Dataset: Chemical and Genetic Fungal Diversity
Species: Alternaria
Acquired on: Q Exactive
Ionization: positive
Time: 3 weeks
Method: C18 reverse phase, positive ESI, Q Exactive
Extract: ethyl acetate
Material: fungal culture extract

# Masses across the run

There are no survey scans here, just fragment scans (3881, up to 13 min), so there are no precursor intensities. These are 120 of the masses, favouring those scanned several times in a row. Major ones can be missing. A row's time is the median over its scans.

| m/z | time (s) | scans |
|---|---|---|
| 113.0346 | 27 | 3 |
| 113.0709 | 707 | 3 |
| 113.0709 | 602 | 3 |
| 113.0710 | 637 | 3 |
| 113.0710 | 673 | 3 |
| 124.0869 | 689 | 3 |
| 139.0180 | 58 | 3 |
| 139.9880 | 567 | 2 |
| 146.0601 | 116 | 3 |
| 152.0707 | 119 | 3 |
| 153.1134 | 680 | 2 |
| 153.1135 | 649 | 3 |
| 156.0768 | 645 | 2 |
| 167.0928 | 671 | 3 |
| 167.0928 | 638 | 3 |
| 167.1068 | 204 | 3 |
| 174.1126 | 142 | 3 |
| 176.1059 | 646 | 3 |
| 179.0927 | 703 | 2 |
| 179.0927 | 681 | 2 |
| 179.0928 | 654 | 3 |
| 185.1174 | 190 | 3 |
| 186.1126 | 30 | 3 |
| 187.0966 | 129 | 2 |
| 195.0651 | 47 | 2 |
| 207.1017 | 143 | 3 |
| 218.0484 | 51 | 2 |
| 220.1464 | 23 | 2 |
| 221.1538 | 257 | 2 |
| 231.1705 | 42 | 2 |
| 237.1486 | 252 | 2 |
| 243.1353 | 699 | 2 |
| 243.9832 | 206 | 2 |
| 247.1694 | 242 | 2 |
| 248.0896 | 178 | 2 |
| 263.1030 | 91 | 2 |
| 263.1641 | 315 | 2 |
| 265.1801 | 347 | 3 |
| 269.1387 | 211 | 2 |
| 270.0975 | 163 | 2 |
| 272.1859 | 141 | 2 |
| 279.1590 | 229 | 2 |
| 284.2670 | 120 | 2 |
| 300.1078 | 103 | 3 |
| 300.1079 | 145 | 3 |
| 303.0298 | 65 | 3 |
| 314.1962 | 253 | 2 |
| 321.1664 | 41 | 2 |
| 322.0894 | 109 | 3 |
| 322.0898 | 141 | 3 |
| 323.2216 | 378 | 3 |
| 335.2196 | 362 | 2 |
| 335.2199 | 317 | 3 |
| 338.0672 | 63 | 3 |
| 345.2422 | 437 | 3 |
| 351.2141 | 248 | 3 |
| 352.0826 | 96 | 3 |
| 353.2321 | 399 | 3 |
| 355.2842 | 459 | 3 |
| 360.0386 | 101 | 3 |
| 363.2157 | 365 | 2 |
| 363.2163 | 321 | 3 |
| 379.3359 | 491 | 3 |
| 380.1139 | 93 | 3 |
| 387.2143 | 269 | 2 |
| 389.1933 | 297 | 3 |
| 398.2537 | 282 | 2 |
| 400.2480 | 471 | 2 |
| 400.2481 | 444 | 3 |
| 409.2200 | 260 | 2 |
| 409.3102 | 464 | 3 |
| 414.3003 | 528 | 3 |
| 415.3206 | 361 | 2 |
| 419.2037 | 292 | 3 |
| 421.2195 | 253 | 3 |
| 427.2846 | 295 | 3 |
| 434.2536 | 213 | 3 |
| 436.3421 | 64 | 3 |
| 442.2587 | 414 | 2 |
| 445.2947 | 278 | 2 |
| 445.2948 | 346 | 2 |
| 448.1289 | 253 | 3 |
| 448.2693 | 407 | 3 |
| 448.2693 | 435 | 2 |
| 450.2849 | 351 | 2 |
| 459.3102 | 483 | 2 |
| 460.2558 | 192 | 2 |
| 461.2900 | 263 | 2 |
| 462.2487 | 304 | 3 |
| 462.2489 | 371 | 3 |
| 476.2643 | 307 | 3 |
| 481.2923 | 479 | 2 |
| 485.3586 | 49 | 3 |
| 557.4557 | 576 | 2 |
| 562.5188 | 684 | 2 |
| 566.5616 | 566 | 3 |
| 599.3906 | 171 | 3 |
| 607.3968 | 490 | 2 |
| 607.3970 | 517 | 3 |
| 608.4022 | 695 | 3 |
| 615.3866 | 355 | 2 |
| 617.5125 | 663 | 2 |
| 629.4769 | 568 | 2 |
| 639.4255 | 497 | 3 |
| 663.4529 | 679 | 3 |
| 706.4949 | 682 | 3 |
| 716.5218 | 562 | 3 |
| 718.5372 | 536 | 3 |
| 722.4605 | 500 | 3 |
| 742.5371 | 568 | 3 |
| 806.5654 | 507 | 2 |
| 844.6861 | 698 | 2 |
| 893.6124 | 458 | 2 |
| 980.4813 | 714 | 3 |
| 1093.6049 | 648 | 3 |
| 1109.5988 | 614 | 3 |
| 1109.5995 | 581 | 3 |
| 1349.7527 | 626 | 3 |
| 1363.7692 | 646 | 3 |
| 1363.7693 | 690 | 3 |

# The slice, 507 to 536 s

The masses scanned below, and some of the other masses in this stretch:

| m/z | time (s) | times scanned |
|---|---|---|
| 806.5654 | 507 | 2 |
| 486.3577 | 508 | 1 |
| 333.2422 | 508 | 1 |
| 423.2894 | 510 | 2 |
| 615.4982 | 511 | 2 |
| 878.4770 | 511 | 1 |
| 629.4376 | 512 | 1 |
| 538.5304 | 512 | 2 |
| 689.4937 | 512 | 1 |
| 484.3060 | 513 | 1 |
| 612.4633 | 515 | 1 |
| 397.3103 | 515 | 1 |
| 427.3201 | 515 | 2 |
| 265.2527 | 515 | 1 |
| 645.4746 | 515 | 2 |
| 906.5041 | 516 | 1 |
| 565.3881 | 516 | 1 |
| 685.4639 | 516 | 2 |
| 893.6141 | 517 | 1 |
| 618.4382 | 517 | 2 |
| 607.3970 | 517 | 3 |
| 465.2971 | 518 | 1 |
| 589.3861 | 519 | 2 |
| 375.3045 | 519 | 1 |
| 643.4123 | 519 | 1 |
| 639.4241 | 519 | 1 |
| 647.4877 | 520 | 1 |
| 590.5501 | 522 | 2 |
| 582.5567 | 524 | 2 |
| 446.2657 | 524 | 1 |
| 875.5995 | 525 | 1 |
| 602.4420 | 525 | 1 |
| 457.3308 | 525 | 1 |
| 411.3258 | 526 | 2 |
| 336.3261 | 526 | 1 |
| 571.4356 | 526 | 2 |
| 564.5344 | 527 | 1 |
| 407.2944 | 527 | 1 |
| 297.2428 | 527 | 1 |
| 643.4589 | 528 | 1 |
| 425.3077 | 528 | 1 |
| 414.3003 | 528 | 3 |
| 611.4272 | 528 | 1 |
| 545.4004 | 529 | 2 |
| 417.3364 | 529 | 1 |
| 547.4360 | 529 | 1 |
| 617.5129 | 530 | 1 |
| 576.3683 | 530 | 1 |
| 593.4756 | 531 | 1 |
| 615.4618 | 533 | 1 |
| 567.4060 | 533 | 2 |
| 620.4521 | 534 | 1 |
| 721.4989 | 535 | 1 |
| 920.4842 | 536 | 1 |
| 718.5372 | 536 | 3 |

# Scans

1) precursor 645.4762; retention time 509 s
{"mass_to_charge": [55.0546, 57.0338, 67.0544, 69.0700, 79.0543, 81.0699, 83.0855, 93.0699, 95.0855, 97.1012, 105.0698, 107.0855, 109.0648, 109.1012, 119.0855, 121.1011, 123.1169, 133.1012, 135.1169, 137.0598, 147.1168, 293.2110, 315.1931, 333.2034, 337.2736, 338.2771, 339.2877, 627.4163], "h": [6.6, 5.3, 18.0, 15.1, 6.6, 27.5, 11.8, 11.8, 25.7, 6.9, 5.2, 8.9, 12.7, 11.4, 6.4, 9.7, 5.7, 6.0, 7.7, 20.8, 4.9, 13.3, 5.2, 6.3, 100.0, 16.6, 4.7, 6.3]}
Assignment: Fragments with one fitting formula: 109.0648 C7H9O+, 95.0855 C7H11+, 81.0699 C6H9+, 69.0700 C5H9+, 67.0544 C5H7+. Candidate ion formulas, none certain: C36H69O7S+ 0.40. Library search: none.

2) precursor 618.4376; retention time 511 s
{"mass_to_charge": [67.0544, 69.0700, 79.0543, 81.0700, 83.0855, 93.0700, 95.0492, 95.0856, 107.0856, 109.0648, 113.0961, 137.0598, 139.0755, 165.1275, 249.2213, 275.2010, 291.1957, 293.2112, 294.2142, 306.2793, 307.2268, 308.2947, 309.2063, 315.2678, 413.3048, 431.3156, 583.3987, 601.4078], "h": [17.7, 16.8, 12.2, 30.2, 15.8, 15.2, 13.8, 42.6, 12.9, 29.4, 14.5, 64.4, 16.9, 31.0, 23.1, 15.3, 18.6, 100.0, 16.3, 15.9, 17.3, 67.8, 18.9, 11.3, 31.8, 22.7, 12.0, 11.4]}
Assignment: Candidate ion formulas, none certain: C36H60NO7+ 0.67. If C36H60NO7+: fragments: 308.2947 C20H38NO+, 293.2112 C18H29O3+. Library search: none.

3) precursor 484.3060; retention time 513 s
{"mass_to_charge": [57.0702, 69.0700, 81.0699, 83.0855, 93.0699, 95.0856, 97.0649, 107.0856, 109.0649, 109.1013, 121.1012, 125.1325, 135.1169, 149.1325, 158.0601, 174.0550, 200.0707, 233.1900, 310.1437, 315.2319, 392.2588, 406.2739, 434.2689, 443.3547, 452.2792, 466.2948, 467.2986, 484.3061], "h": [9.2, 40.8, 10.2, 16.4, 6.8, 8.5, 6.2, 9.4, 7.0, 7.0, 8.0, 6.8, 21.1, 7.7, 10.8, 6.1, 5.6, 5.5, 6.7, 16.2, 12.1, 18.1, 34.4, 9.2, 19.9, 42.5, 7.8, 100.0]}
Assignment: Assigned product ions: 466.2948 C29H40NO4+, 452.2792 C28H38NO4+, 434.2689 C28H36NO3+, 406.2739 C27H36NO2+, 135.1169 C10H15+, 69.0700 C5H9+. Ion formula C29H42NO5+; adduct and structure open. (p = 1.00)

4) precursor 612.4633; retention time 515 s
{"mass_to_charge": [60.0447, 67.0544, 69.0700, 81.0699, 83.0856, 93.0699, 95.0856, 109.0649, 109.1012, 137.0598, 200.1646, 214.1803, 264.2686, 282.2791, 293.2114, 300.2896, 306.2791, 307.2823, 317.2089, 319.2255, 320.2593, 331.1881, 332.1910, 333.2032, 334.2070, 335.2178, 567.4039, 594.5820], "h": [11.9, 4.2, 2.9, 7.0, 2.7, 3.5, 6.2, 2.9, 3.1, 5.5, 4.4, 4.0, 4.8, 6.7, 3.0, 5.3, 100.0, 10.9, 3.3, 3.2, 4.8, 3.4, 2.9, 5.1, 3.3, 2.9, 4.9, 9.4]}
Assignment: Fragments with one fitting formula: 137.0598 C8H9O2+, 95.0856 C7H11+, 81.0699 C6H9+, 60.0447 C2H6NO+. No confident formula. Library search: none.

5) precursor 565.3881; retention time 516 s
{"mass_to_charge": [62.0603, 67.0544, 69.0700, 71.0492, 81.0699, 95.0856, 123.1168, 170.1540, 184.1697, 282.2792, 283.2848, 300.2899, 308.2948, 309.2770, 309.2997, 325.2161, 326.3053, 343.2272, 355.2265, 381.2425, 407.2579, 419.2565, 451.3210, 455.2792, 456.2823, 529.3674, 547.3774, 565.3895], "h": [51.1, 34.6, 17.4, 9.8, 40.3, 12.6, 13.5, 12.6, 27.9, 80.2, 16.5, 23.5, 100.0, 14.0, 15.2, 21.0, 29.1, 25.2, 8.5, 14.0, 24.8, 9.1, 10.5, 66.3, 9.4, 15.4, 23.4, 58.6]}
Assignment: Precursor loses H2O to 547.3774, 2 H2O to 529.3674. Fragments with one fitting formula: 123.1168 C9H15+, 81.0699 C6H9+, 69.0700 C5H9+, 67.0544 C5H7+, 62.0603 C2H8NO+. No confident formula. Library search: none.

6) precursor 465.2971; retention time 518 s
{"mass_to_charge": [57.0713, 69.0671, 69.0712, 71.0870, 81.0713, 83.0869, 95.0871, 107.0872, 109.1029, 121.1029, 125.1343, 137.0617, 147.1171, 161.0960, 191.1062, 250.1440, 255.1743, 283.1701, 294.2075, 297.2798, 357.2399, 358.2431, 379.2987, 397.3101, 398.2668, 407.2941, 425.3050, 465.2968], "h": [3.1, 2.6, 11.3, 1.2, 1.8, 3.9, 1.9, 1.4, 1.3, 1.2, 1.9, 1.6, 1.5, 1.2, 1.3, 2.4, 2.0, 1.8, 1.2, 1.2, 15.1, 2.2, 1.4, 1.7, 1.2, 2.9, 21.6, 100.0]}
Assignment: Ion formula C28H42NaO4+; adduct and structure open. This ion alone may not settle the call. (p = 0.91)

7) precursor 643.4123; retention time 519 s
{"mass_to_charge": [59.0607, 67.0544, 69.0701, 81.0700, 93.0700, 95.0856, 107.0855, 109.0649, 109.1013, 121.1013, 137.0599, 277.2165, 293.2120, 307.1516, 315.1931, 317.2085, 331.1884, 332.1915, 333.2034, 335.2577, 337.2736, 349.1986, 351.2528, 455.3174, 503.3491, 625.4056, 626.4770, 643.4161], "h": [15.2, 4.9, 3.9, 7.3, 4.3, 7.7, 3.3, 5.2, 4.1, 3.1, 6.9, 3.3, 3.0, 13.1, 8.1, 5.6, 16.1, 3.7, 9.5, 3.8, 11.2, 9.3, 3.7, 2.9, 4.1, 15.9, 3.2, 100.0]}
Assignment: Fragments with one fitting formula: 137.0599 C8H9O2+, 109.0649 C7H9O+, 95.0856 C7H11+, 81.0700 C6H9+, 59.0607 C2H7N2+. No confident formula. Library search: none.

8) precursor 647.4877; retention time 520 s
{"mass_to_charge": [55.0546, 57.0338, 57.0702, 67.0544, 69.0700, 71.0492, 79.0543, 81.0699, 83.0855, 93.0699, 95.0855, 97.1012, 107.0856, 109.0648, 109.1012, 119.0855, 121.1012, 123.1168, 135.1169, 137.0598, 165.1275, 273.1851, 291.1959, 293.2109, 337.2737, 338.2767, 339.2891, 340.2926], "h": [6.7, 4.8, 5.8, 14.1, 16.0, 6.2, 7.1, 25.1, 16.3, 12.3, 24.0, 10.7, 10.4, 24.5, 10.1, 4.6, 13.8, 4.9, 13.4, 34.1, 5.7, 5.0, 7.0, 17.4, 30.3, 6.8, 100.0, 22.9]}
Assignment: Best ion formula, uncertain: C37H68NaO7+. This ion alone may not settle the call. (p = 0.54)

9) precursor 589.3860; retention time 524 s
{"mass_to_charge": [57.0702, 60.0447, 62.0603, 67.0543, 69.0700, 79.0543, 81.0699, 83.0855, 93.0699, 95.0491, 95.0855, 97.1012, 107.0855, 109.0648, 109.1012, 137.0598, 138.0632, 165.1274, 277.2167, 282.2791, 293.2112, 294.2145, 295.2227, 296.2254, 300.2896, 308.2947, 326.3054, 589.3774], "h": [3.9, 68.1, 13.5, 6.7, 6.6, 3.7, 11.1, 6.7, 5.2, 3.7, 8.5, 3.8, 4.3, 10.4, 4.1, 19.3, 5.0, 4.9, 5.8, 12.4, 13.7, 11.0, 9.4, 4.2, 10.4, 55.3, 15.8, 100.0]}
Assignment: Fragments with one fitting formula: 109.0648 C7H9O+, 95.0855 C7H11+, 81.0699 C6H9+, 62.0603 C2H8NO+, 60.0447 C2H6NO+. Candidate ion formulas, none certain: C33H53N2O7+ 0.16. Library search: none.

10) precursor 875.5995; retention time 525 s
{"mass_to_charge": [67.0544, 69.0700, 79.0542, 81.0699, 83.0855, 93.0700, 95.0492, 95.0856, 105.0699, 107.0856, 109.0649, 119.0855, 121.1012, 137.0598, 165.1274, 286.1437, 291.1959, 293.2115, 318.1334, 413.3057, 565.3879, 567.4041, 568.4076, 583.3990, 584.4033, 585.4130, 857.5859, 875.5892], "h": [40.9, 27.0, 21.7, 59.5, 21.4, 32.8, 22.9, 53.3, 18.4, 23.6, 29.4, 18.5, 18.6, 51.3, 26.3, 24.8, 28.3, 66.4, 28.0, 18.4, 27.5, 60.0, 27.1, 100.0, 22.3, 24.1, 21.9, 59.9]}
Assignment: Fragments with one fitting formula: 137.0598 C8H9O2+, 95.0856 C7H11+, 93.0700 C7H9+, 81.0699 C6H9+, 67.0544 C5H7+. No confident formula. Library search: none.

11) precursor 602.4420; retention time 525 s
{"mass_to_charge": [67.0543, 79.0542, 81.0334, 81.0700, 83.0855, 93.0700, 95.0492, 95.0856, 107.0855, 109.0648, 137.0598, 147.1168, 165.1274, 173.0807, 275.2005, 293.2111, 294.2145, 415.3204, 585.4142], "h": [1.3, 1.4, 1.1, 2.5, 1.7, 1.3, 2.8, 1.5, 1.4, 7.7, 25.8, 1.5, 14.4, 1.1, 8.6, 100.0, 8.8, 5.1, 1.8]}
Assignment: Ion formula C36H60NO6+; adduct and structure open. This ion alone may not settle the call. (p = 0.96)

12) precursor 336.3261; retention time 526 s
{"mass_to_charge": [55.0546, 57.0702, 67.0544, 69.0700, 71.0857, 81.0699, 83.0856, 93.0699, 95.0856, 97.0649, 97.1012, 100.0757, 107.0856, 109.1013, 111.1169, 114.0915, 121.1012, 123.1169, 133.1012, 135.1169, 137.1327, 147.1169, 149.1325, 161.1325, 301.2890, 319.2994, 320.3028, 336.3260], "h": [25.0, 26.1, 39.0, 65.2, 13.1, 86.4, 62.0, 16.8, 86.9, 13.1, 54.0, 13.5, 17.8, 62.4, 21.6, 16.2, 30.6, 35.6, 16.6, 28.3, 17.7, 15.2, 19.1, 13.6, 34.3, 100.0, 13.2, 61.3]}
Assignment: Precursor loses NH3 to 319.2994, H2O + NH3 to 301.2890. Fragment formulas: 319.2994 C22H39O+, 95.0856 C7H11+, 81.0699 C6H9+, 69.0700 C5H9+. Tentatively the lipid FA 22:2 amide (C22H41NO, [M+H]+). (p = 0.92)

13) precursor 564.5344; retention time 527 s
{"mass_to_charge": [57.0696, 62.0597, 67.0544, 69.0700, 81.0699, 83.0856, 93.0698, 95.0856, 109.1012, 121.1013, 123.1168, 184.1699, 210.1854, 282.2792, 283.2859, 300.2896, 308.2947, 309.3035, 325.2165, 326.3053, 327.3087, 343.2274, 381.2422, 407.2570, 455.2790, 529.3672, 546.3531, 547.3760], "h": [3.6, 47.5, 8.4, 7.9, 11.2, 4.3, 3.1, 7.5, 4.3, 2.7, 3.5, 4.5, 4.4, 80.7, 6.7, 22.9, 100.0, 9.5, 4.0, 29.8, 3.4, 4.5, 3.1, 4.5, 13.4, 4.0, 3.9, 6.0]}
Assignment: Fragment formulas: 308.2947 C20H38NO+, 282.2792 C18H36NO+, 62.0597 C2H8NO+. C36H70NO3+; most likely C36H69NO3 as [M+H]+. No structure assigned. (p = 0.89).
Structure candidates for C36H69NO3 [M+H]+, most likely first: N-hexadecanoyl-N-(2-hydroxyethyl)octadec-9-enamide, CCCCCCCCC=CCCCCCCCC(=O)N(CCO)C(=O)CCCCCCCCCCCCCCC, p=19% | CCCCCCCCC=CCCCCCCCC(=O)NCCOC(=O)CCCCCCCCCCCCCCC (in silico), p=10% | CCCCCCCCC=CCCCCCCCC(=O)OCCNC(=O)CCCCCCCCCCCCCCC (in silico), p=7% | none of these, p=64%

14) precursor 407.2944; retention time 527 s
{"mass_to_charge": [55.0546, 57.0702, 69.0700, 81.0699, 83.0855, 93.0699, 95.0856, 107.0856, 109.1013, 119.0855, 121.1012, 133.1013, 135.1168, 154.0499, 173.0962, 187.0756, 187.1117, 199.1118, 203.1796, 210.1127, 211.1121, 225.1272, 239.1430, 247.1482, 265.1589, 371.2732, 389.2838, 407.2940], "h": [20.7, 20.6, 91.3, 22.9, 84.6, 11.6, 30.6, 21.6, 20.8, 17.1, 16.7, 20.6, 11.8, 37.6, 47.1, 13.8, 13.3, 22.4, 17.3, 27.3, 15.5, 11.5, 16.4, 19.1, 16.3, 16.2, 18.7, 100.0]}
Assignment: Precursor loses H2O to 389.2838, 2 H2O to 371.2732. Best ion formula, uncertain: C28H39O2+. A better scan would help confirm this. (p = 0.86)

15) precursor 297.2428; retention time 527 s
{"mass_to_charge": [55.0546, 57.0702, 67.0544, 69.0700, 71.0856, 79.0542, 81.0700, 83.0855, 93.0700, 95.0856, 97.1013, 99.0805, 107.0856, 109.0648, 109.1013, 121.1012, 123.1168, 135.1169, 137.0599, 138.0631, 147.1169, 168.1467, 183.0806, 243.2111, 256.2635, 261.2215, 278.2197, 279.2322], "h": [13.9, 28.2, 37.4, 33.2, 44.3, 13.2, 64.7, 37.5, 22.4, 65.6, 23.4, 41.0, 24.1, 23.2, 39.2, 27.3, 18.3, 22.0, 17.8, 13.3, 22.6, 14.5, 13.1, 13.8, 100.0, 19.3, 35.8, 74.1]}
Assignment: Precursor loses H2O to 279.2322, 2 H2O to 261.2215, 3 H2O to 243.2111. Fragment formulas: 279.2322 C18H31O2+, 95.0856 C7H11+. Ion formula C18H33O3+; adduct and structure open. (p = 1.00)

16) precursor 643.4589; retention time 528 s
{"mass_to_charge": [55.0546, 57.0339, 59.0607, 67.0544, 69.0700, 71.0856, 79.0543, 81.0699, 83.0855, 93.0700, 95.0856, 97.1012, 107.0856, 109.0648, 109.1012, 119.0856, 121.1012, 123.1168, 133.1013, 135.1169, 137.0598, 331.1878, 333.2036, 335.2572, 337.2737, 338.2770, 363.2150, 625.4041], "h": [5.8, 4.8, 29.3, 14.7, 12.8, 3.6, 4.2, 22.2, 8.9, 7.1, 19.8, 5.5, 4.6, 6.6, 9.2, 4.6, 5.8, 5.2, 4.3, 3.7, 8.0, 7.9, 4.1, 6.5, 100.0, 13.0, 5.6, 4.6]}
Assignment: Fragments with one fitting formula: 95.0856 C7H11+, 81.0699 C6H9+, 69.0700 C5H9+, 67.0544 C5H7+, 59.0607 C2H7N2+. No confident formula. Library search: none.

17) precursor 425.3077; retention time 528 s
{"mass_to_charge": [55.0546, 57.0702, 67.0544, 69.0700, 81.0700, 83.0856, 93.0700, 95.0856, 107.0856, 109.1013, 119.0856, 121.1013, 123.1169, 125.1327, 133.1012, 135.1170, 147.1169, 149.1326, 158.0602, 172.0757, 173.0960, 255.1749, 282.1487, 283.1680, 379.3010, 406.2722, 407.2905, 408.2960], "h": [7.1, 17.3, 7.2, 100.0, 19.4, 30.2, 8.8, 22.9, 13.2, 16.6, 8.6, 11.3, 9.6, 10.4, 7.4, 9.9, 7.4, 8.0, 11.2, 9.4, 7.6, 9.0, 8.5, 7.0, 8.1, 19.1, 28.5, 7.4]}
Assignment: Fragments with one fitting formula: 95.0856 C7H11+, 83.0856 C6H11+, 81.0700 C6H9+, 69.0700 C5H9+, 57.0702 C4H9+. No confident formula. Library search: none.

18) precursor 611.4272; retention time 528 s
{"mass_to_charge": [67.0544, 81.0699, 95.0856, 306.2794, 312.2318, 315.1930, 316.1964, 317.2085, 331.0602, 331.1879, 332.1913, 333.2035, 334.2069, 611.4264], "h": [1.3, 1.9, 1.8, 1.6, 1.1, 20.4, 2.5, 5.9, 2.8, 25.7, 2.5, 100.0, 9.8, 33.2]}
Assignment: Best ion formula, uncertain: C36H60NaO6+. A better scan would help confirm this. (p = 0.64)

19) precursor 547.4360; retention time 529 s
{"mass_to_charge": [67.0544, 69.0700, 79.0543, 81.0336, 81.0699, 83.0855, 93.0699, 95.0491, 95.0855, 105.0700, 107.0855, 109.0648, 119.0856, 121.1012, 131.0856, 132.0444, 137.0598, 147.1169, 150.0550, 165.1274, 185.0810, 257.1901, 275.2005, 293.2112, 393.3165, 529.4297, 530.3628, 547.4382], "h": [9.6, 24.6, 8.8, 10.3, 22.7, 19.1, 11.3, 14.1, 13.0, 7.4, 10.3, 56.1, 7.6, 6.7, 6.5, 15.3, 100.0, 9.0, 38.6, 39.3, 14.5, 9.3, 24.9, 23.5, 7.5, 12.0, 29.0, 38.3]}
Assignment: Candidate ion formulas, none certain: C34H59O5+ 0.50. If C34H59O5+: assigned ions: 137.0598 C8H9O2+, 109.0648 C7H9O+. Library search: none.

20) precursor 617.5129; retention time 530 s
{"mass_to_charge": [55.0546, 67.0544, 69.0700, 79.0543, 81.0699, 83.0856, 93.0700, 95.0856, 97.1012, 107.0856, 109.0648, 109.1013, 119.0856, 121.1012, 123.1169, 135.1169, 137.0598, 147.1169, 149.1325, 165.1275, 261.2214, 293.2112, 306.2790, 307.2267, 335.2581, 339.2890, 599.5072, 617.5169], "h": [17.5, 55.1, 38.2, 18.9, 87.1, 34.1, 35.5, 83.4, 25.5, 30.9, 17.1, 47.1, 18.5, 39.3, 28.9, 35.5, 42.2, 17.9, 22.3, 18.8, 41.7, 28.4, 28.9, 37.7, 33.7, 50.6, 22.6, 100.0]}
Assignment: Assigned product ions: 95.0856 C7H11+, 81.0699 C6H9+, 67.0544 C5H7+. Best ion formula, uncertain: C39H69O5+. (p = 0.70)

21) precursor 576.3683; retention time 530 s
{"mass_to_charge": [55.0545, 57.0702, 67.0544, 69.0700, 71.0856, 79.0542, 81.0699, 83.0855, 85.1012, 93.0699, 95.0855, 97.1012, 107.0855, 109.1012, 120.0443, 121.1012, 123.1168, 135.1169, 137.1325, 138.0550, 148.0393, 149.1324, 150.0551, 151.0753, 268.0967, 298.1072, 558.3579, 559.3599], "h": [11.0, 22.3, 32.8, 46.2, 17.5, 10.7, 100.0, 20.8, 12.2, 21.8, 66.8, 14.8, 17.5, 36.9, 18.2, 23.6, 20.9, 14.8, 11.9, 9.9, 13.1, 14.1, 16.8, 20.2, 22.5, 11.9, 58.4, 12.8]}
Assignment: The ion is best explained as C36H50NO5+.

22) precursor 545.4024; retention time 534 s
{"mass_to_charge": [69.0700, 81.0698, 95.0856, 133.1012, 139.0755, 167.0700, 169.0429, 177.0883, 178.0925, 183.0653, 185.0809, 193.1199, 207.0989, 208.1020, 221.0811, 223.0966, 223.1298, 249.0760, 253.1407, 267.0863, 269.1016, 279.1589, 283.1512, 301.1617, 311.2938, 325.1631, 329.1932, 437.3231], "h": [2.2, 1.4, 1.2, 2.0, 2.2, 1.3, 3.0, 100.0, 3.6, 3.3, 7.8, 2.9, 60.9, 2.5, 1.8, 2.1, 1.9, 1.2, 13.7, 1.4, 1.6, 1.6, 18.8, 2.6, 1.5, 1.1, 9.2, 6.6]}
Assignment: Best ion formula, uncertain: C28H58NaO8+. This ion alone may not settle the call. (p = 0.69)

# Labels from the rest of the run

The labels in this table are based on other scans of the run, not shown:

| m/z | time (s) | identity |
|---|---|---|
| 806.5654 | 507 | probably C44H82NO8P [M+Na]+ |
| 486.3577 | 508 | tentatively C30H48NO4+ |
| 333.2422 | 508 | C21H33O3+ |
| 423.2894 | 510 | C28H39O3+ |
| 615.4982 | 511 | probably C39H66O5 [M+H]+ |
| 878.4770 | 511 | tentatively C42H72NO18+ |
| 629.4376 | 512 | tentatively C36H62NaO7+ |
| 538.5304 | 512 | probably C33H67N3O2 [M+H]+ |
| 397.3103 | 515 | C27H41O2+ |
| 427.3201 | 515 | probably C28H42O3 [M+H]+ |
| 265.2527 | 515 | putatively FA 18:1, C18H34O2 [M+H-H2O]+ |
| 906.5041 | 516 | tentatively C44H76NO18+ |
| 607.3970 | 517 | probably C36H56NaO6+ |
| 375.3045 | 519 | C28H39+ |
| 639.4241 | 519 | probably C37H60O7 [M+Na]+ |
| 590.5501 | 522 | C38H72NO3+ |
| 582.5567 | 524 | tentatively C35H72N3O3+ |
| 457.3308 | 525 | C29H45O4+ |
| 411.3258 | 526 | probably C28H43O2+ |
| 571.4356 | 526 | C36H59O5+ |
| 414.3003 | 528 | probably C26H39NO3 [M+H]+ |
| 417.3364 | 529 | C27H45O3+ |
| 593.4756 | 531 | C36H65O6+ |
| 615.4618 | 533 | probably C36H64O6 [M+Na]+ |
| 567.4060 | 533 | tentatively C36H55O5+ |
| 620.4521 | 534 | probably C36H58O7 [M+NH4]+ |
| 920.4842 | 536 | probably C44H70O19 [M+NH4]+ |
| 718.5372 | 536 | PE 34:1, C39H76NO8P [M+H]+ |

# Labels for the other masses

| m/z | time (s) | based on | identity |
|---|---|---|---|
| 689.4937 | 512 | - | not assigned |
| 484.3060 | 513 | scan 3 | C29H42NO5+ |
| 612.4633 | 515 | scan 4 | not assigned |
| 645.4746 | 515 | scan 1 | not assigned |
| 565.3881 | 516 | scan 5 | not assigned |
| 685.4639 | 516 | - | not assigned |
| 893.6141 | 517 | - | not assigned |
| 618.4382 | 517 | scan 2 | not assigned |
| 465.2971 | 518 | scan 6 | probably C28H42NaO4+ |
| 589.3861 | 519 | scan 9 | not assigned |
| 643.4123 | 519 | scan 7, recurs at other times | not assigned (perhaps background, or a peak's tail) |
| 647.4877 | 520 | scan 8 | tentatively C37H68NaO7+ |
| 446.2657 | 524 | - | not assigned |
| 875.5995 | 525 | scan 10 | not assigned |
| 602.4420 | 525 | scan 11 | probably C36H60NO6+ |
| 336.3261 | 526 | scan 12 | tentatively FA 22:2 amide, C22H41NO [M+H]+, usually a lab contaminant |
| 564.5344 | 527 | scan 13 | probably C36H69NO3 [M+H]+ |
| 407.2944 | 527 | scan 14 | tentatively C28H39O2+ |
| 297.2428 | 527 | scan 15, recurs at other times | C18H33O3+ (perhaps background, or a peak's tail) |
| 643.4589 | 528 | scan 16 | not assigned |
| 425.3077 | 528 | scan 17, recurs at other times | not assigned (perhaps background, or a peak's tail) |
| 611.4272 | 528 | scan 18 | tentatively C36H60NaO6+ |
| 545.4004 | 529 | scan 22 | tentatively C28H58NaO8+ |
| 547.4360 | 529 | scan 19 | not assigned |
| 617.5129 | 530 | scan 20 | tentatively C39H69O5+ |
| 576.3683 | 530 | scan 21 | C36H50NO5+ |
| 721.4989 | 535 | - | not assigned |